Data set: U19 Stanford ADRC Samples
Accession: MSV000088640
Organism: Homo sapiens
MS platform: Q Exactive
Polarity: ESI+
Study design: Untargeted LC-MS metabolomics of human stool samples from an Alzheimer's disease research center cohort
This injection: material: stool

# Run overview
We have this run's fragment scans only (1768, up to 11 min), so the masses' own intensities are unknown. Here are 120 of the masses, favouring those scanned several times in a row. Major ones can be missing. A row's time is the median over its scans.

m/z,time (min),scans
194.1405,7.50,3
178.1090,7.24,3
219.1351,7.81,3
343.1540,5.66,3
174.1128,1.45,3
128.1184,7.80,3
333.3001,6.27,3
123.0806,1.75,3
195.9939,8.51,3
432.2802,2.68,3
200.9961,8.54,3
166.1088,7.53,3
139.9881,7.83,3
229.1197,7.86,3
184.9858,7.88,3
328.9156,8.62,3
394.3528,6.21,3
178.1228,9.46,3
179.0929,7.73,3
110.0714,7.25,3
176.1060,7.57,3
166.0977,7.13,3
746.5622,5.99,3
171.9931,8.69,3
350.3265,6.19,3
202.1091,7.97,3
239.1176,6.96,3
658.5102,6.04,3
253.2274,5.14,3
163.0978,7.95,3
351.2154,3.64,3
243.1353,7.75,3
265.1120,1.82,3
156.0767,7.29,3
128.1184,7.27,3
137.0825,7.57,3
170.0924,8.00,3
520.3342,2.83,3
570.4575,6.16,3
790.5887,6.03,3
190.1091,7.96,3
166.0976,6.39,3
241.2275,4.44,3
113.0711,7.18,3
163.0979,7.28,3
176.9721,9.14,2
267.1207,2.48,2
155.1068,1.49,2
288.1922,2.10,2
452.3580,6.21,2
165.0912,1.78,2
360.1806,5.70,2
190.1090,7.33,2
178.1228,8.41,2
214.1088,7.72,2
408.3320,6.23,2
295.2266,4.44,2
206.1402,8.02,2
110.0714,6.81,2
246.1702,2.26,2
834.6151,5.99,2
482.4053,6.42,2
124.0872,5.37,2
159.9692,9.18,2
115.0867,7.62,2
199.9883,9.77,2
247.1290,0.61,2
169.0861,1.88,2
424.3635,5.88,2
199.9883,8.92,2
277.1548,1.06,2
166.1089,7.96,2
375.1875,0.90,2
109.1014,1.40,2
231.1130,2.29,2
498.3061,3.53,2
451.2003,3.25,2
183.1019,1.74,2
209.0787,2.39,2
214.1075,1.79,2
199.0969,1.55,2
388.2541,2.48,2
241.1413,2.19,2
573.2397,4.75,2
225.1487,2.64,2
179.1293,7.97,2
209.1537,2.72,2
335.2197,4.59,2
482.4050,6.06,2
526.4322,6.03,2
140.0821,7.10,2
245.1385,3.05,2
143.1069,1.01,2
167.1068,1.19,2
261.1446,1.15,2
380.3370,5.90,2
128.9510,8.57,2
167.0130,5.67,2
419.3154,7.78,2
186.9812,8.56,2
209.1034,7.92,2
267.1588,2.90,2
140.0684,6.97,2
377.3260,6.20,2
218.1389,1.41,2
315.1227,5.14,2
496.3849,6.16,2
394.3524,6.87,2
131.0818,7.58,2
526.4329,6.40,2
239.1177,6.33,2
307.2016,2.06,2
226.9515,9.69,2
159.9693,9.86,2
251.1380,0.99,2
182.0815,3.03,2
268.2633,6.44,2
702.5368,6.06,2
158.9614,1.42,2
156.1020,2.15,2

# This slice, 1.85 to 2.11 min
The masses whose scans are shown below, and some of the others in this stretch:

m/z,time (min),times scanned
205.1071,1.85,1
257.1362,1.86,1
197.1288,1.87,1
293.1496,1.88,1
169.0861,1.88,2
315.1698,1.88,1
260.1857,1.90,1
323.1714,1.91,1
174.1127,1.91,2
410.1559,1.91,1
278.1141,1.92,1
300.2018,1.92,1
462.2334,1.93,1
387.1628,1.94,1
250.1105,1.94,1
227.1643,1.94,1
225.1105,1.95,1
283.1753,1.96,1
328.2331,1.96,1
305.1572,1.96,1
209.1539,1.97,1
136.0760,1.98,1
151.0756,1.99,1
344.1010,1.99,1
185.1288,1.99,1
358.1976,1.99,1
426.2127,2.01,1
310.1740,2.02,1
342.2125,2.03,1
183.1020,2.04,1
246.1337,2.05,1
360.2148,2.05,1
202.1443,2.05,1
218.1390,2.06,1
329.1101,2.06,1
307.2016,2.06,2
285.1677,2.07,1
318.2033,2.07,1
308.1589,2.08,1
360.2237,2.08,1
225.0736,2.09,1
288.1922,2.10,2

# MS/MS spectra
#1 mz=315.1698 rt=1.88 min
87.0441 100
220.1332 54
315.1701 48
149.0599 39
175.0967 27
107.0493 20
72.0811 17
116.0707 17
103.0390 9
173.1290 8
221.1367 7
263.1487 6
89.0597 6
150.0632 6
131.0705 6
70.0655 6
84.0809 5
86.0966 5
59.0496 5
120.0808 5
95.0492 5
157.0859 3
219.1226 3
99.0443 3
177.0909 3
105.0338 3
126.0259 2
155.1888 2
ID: Low-mass fragments fit 173.1290 C8H17N2O2+, 131.0705 C6H11O3+, 116.0707 C5H10NO2+, 107.0493 C7H7O+, 103.0390 C4H7O3+, 89.0597 C4H9O2+, 87.0441 C4H7O2+, 86.0966 C5H12N+, 84.0809 C5H10N+, 72.0811 C4H10N+, 70.0655 C4H8N+. Ranked ion formulas (unconfirmed): C18H23N2O3+ 0.21.

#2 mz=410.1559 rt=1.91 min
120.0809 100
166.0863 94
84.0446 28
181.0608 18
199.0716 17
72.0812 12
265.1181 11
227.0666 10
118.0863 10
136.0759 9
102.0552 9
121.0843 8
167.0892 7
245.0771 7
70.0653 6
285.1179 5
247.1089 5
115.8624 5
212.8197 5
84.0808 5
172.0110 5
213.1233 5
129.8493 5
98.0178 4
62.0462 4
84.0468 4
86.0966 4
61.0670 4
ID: [M+H]+ of C18H23N3O8; probably Glu-Asp-Phe, NC(CCC(=O)O)C(=O)NC(CC(=O)O)C(=O)NC(Cc1ccccc1)C(=O)O or a near isomer. Likely class: Polypeptides.
Assigned peaks: 70.0653 = C4H8N+; 72.0812 = C4H10N+; 84.0446 = C4H6NO+; 84.0808 = C5H10N+; 86.0966 = C5H12N+; 102.0552 = C4H8NO2+; 118.0863 = C5H12NO2+; 120.0809 = C8H10N+; 136.0759 = C8H10NO+; 166.0863 = C9H12NO2+; 181.0608 = C8H9N2O3+; 199.0716 = C8H11N2O4+; 213.1233 = C10H17N2O3+; 227.0666 = C9H11N2O5+; 245.0771 = C9H13N2O6+; 247.1089 = C13H15N2O3+; 265.1181 = C13H17N2O4+

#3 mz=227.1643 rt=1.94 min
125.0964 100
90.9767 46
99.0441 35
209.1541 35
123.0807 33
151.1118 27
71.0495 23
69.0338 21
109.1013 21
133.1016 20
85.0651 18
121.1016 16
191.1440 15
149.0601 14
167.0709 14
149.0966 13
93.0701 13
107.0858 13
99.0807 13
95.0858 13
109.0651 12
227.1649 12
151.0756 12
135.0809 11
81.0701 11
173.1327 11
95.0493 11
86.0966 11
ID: Mass differences fit H2O to 209.1541, 2 H2O to 191.1440, 3 H2O to 173.1327. Low-mass fragments fit 151.1118 C10H15O+, 125.0964 C8H13O+, 123.0807 C8H11O+, 121.1016 C9H13+, 109.1013 C8H13+, 109.0651 C7H9O+, 107.0858 C8H11+, 99.0807 C6H11O+, 99.0441 C5H7O2+, 95.0858 C7H11+, 95.0493 C6H7O+, 93.0701 C7H9+, 85.0651 C5H9O+, 81.0701 C6H9+, 71.0495 C4H7O+, 69.0338 C4H5O+.

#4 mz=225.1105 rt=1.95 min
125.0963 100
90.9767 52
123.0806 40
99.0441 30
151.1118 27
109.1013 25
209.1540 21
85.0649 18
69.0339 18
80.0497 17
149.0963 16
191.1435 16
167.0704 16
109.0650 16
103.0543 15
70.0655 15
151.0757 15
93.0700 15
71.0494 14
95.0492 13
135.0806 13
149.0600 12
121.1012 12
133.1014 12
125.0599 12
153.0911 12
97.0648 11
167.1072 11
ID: Low-mass fragments fit 151.1118 C10H15O+, 151.0757 C9H11O2+, 149.0963 C10H13O+, 135.0806 C9H11O+, 133.1014 C10H13+, 125.0963 C8H13O+, 125.0599 C7H9O2+, 123.0806 C8H11O+, 121.1012 C9H13+, 109.1013 C8H13+, 109.0650 C7H9O+, 103.0543 C8H7+, 99.0441 C5H7O2+, 97.0648 C6H9O+, 95.0492 C6H7O+, 93.0700 C7H9+, 85.0649 C5H9O+, 80.0497 C5H6N+, 71.0494 C4H7O+, 70.0655 C4H8N+, 69.0339 C4H5O+.

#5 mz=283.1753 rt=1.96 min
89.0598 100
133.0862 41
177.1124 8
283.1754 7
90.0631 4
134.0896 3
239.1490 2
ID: [M+H]+ of Hexaethylene glycol (C12H26O7); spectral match. O(CCOCCOCCO)CCOCCOCCO.
Assigned peaks: 89.0598 = C4H9O2+ (piece *CCOCCO); 133.0862 = C6H13O3+ (piece *CCOCCOCCO); 177.1124 = C8H17O4+ (piece *CCOCCOCCOCCO); 239.1490 = C10H23O6+ loss of C2H4O; 283.1754 = C12H27O7+ (precursor)

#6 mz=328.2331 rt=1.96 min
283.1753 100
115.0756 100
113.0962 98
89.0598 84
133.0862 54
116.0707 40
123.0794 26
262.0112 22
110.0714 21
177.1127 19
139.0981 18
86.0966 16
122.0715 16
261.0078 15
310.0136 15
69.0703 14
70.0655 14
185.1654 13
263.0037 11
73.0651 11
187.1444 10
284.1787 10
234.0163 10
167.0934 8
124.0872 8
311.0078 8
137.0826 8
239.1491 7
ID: Ion formula probably C14H34NO7+. This scan alone may not settle the call.
Assigned peaks: 69.0703 = C5H9+; 73.0651 = C4H9O+; 89.0598 = C4H9O2+; 113.0962 = C7H13O+; 115.0756 = C6H11O2+; 133.0862 = C6H13O3+; 177.1127 = C8H17O4+; 239.1491 = C10H23O6+ loss of C4H11NO; 283.1753 = C12H27O7+ loss of C2H7N

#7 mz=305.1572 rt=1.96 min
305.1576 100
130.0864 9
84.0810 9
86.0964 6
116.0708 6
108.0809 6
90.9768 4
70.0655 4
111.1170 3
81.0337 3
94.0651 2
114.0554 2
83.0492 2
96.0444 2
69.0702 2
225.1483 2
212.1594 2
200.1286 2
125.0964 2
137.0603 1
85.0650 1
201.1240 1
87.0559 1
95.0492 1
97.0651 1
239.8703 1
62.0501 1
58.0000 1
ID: Appears at about the same time as scan 5, and the two masses fit one molecule, C12H26O7, as [M+H]+ there and [M+Na]+ here. From this scan alone: Ranked ion formulas (unconfirmed): C10H21N6O5+ 0.71. Under C10H21N6O5+: fragments: 130.0864 C6H12NO2+, 116.0708 C5H10NO2+, 114.0554 C5H8NO2+, 108.0809 C7H10N+, 97.0651 C6H9O+, 96.0444 C5H6NO+, 95.0492 C6H7O+, 94.0651 C6H8N+, 87.0559 C3H7N2O+, 86.0964 C5H12N+, 85.0650 C5H9O+, 84.0810 C5H10N+, 83.0492 C5H7O+, 81.0337 C5H5O+, 70.0655 C4H8N+, 69.0702 C5H9+.

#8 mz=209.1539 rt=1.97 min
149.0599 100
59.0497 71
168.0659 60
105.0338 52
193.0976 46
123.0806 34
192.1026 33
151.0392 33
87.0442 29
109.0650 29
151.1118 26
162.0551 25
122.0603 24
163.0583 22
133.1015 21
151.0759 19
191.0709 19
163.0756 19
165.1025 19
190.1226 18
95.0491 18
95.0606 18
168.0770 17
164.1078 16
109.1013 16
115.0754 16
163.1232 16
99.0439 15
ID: Ion formula probably C13H21O2+.

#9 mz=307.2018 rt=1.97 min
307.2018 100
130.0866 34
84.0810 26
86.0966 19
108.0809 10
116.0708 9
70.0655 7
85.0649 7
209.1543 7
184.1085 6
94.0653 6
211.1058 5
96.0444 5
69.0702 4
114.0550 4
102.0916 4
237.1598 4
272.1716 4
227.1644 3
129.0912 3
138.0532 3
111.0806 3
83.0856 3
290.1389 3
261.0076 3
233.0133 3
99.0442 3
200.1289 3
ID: Composition C17H27N2O3+; not identified further. This scan alone may not settle the call.
Assigned peaks: 69.0702 = C5H9+; 70.0655 = C4H8N+; 83.0856 = C6H11+; 84.0810 = C5H10N+; 85.0649 = C5H9O+; 86.0966 = C5H12N+; 94.0653 = C6H8N+; 96.0444 = C5H6NO+; 99.0442 = C5H7O2+; 102.0916 = C5H12NO+; 108.0809 = C7H10N+; 111.0806 = C7H11O+; 114.0550 = C5H8NO2+; 116.0708 = C5H10NO2+; 129.0912 = C7H13O2+; 130.0866 = C6H12NO2+; 200.1289 = C10H18NO3+; 209.1543 = C13H21O2+ loss of C4H6N2O; 227.1644 = C13H23O3+ loss of C4H4N2; 237.1598 = C13H21N2O2+ loss of C4H6O; 307.2018 = C17H27N2O3+ (precursor)

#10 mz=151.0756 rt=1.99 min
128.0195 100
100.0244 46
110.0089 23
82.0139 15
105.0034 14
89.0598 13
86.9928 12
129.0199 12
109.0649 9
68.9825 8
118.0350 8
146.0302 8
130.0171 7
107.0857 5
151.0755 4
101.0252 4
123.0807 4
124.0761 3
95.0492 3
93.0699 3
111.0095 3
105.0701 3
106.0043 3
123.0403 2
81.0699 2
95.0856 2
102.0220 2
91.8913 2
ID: Ion formula probably C9H11O2+. This scan alone may not settle the call. Some main peaks are unassigned, so the spectrum may be mixed.

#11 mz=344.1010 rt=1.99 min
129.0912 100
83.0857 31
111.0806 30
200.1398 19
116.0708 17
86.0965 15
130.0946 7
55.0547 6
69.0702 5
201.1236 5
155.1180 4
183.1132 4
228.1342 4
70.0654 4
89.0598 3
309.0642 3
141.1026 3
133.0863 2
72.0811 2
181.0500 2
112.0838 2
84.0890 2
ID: Low-mass fragments fit 129.0912 C7H13O2+, 116.0708 C5H10NO2+, 111.0806 C7H11O+, 86.0965 C5H12N+, 83.0857 C6H11+, 69.0702 C5H9+, 55.0547 C4H7+. Ranked ion formulas (unconfirmed): C14H19ClN3O5+ 0.26.

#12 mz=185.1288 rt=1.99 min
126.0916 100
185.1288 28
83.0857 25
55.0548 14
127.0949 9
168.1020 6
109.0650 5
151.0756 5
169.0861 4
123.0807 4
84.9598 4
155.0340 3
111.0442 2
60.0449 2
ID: C9H17N2O2+; most likely C9H16N2O2 as [M+H]+. No structure assigned.
Assigned peaks: 55.0548 = C4H7+; 83.0857 = C6H11+; 109.0650 = C7H9O+ loss of C2H8N2O; 126.0916 = C7H12NO+ loss of C2H5NO; 168.1020 = C9H14NO2+ loss of NH3; 185.1288 = C9H17N2O2+ (precursor)

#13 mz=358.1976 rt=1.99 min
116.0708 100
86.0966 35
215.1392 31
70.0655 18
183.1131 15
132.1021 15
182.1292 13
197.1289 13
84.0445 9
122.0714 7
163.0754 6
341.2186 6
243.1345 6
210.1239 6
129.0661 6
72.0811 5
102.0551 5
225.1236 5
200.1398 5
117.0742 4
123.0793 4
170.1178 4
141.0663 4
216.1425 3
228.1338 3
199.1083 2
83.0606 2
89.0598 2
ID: Tentatively Glu-Ile-Pro, CCC(C)C(NC(=O)C(N)CCC(=O)O)C(=O)N1CCCC1C(=O)O or a related isomer (C16H27N3O6, [M+H]+). Likely class: Carboxylic acids and derivatives.
Ranked candidates for C16H27N3O6 [M+H]+: Glu-Ile-Pro, CCC(C)C(NC(=O)C(N)CCC(=O)O)C(=O)N1CCCC1C(=O)O: 0.23; Glu-Leu-Pro, CC(C)CC(NC(=O)C(N)CCC(=O)O)C(=O)N1CCCC1C(=O)O: 0.11; none of these: 0.66
Assigned peaks: 70.0655 = C4H8N+; 72.0811 = C4H10N+; 84.0445 = C4H6NO+; 86.0966 = C5H12N+; 102.0551 = C4H8NO2+; 116.0708 = C5H10NO2+; 122.0714 = C6H8N3+; 129.0661 = C5H9N2O2+; 132.1021 = C6H14NO2+; 141.0663 = C6H9N2O2+; 163.0754 = C10H11O2+; 170.1178 = C9H16NO2+; 182.1292 = C9H16N3O+; 183.1131 = C9H15N2O2+; 197.1289 = C10H17N2O2+; 200.1398 = C9H18N3O2+; 210.1239 = C10H16N3O2+; 215.1392 = C10H19N2O3+; 225.1236 = C11H17N2O3+; 243.1345 = C11H19N2O4+

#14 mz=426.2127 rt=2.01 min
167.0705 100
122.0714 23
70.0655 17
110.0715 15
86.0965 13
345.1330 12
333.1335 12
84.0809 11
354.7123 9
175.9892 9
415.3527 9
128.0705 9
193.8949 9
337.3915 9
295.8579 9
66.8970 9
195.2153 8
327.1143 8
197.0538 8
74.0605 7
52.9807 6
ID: Ion formula probably C21H32NO8+. This scan alone may not settle the call.
Assigned peaks: 70.0655 = C4H8N+; 74.0605 = C3H8NO+; 84.0809 = C5H10N+; 86.0965 = C5H12N+; 128.0705 = C6H10NO2+; 167.0705 = C9H11O3+; 333.1335 = C18H21O6+; 345.1330 = C19H21O6+

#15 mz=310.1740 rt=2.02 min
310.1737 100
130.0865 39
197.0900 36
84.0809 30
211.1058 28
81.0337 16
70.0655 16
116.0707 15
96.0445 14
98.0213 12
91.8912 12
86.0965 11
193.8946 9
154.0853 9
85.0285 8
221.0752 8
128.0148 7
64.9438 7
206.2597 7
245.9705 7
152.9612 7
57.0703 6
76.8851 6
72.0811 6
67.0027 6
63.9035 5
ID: C13H25N3NaO4+; most likely C13H25N3O4 as [M+Na]+. No structure assigned. This ion alone may not settle the call.
Assigned peaks: 57.0703 = C4H9+; 70.0655 = C4H8N+; 72.0811 = C4H10N+; 81.0337 = C5H5O+; 84.0809 = C5H10N+; 85.0285 = C4H5O2+; 86.0965 = C5H12N+; 96.0445 = C5H6NO+; 98.0213 = C2H5NNaO2+; 116.0707 = C5H10NO2+; 130.0865 = C6H12NO2+; 197.0900 = C7H14N2NaO3+; 211.1058 = C8H16N2NaO3+ loss of C5H9NO; 310.1737 = C13H25N3NaO4+ (precursor)

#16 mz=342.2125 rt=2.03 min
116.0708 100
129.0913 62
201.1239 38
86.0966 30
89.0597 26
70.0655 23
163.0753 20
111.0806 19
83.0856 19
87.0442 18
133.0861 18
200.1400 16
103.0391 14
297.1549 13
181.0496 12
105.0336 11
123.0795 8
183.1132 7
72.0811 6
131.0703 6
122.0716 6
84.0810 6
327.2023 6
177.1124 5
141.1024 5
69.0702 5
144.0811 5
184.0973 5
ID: Ion formula probably C14H32NO8+. This scan alone may not settle the call.
Assigned peaks: 69.0702 = C5H9+; 70.0655 = C4H8N+; 72.0811 = C4H10N+; 83.0856 = C6H11+; 84.0810 = C5H10N+; 86.0966 = C5H12N+; 87.0442 = C4H7O2+; 89.0597 = C4H9O2+; 103.0391 = C4H7O3+; 105.0336 = C7H5O+; 111.0806 = C7H11O+; 116.0708 = C5H10NO2+; 129.0913 = C7H13O2+; 131.0703 = C6H11O3+; 133.0861 = C6H13O3+; 144.0811 = C10H10N+; 163.0753 = C10H11O2+; 177.1124 = C8H17O4+; 181.0496 = C9H9O4+; 184.0973 = C9H14NO3+; 297.1549 = C12H25O8+ loss of C2H7N

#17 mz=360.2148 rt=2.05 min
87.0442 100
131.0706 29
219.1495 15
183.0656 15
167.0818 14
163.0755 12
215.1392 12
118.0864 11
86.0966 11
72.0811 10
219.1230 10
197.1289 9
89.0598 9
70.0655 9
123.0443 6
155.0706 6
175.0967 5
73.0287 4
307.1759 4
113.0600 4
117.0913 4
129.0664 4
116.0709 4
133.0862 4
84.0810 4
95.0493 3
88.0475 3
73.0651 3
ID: Low-mass fragments fit 167.0818 C8H11N2O2+, 155.0706 C8H11O3+, 131.0706 C6H11O3+, 123.0443 C7H7O2+, 118.0864 C5H12NO2+, 89.0598 C4H9O2+, 87.0442 C4H7O2+, 86.0966 C5H12N+, 72.0811 C4H10N+, 70.0655 C4H8N+.

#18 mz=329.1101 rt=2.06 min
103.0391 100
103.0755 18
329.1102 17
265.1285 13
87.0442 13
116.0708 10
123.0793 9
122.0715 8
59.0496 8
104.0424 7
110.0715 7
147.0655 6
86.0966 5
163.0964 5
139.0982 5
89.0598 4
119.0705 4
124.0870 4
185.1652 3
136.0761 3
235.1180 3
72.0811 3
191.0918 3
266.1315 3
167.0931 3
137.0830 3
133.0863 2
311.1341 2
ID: Low-mass fragments fit 147.0655 C6H11O4+, 122.0715 C6H8N3+, 116.0708 C5H10NO2+, 110.0715 C5H8N3+, 103.0755 C5H11O2+, 103.0391 C4H7O3+, 87.0442 C4H7O2+, 86.0966 C5H12N+, 59.0496 C3H7O+.

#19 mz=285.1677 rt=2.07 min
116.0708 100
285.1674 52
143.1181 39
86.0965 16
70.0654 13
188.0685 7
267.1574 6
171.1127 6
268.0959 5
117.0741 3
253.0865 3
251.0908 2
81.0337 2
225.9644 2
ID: Low-mass fragments fit 143.1181 C7H15N2O+, 86.0965 C5H12N+, 70.0654 C4H8N+. Ranked ion formulas (unconfirmed): C11H21N6O3+ 0.42.

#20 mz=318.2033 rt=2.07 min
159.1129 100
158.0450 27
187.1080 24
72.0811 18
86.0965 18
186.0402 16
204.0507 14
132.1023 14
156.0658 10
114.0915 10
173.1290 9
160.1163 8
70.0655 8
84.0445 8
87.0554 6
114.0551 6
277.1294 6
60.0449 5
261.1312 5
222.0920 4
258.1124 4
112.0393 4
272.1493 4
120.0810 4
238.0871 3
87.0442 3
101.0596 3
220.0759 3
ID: C14H28N3O5+; most likely C14H27N3O5 as [M+H]+. No structure assigned. This scan alone may not settle the call.
Assigned peaks: 60.0449 = C2H6NO+; 70.0655 = C4H8N+; 72.0811 = C4H10N+; 84.0445 = C4H6NO+; 86.0965 = C5H12N+; 87.0554 = C3H7N2O+; 114.0551 = C5H8NO2+; 114.0915 = C6H12NO+; 132.1023 = C6H14NO2+; 156.0658 = C7H10NO3+; 158.0450 = C6H8NO4+; 159.1129 = C7H15N2O2+; 173.1290 = C8H17N2O2+; 187.1080 = C8H15N2O3+

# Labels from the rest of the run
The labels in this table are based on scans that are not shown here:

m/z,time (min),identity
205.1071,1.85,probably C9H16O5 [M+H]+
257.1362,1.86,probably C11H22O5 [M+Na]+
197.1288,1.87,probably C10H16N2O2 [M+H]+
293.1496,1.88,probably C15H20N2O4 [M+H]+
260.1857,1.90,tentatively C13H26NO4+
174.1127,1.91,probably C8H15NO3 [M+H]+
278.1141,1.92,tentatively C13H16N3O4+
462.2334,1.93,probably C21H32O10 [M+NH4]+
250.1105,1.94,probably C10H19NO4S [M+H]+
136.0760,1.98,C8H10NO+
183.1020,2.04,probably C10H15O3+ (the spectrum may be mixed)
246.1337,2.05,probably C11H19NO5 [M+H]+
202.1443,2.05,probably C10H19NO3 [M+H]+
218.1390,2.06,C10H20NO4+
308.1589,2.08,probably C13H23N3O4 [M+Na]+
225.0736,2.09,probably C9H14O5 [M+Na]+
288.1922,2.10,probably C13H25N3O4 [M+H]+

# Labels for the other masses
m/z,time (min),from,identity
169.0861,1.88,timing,probably [M+H-2H2O]+ of the molecule that gives 205.1071 (C9H16O5)
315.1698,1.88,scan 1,no label
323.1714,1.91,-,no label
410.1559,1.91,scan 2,"likely Glu-Asp-Phe or an isomer, C18H23N3O8 [M+H]+"
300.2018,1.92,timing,"probably [M+NH4]+ of the molecule that gives 283.1753 (putatively Hexaethylene glycol), usually a lab contaminant"
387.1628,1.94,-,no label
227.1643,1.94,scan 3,no label
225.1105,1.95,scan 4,no label
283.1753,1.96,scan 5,"putatively Hexaethylene glycol, C12H26O7 [M+H]+, usually a lab contaminant"
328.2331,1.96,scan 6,"tentatively C14H34NO7+, in a PEG-type series, so probably a contaminant"
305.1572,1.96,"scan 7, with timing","probably [M+Na]+ of the molecule that gives 283.1753 (putatively Hexaethylene glycol), usually a lab contaminant"
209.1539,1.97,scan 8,tentatively C13H21O2+
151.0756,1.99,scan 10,tentatively C9H11O2+ (the spectrum may be mixed)
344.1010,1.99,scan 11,no label
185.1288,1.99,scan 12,probably C9H16N2O2 [M+H]+
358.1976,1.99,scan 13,"tentatively Glu-Ile-Pro or an isomer, C16H27N3O6 [M+H]+"
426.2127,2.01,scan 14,tentatively C21H32NO8+
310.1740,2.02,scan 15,probably C13H25N3O4 [M+Na]+
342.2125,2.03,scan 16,tentatively C14H32NO8+
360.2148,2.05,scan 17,no label
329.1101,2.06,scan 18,no label
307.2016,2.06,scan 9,probably C17H27N2O3+
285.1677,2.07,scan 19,no label
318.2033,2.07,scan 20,probably C14H27N3O5 [M+H]+
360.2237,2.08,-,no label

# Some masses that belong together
- At 1.85 min, 2 masses probably come from one molecule, C9H16O5: 205.1071 [M+H]+ and 169.0861 [M+H-2H2O]+.
- At 1.96 min, 3 masses probably come from one molecule, putatively Hexaethylene glycol (C12H26O7), usually a lab contaminant: 283.1753 [M+H]+, 305.1572 [M+Na]+ and 300.2018 [M+NH4]+.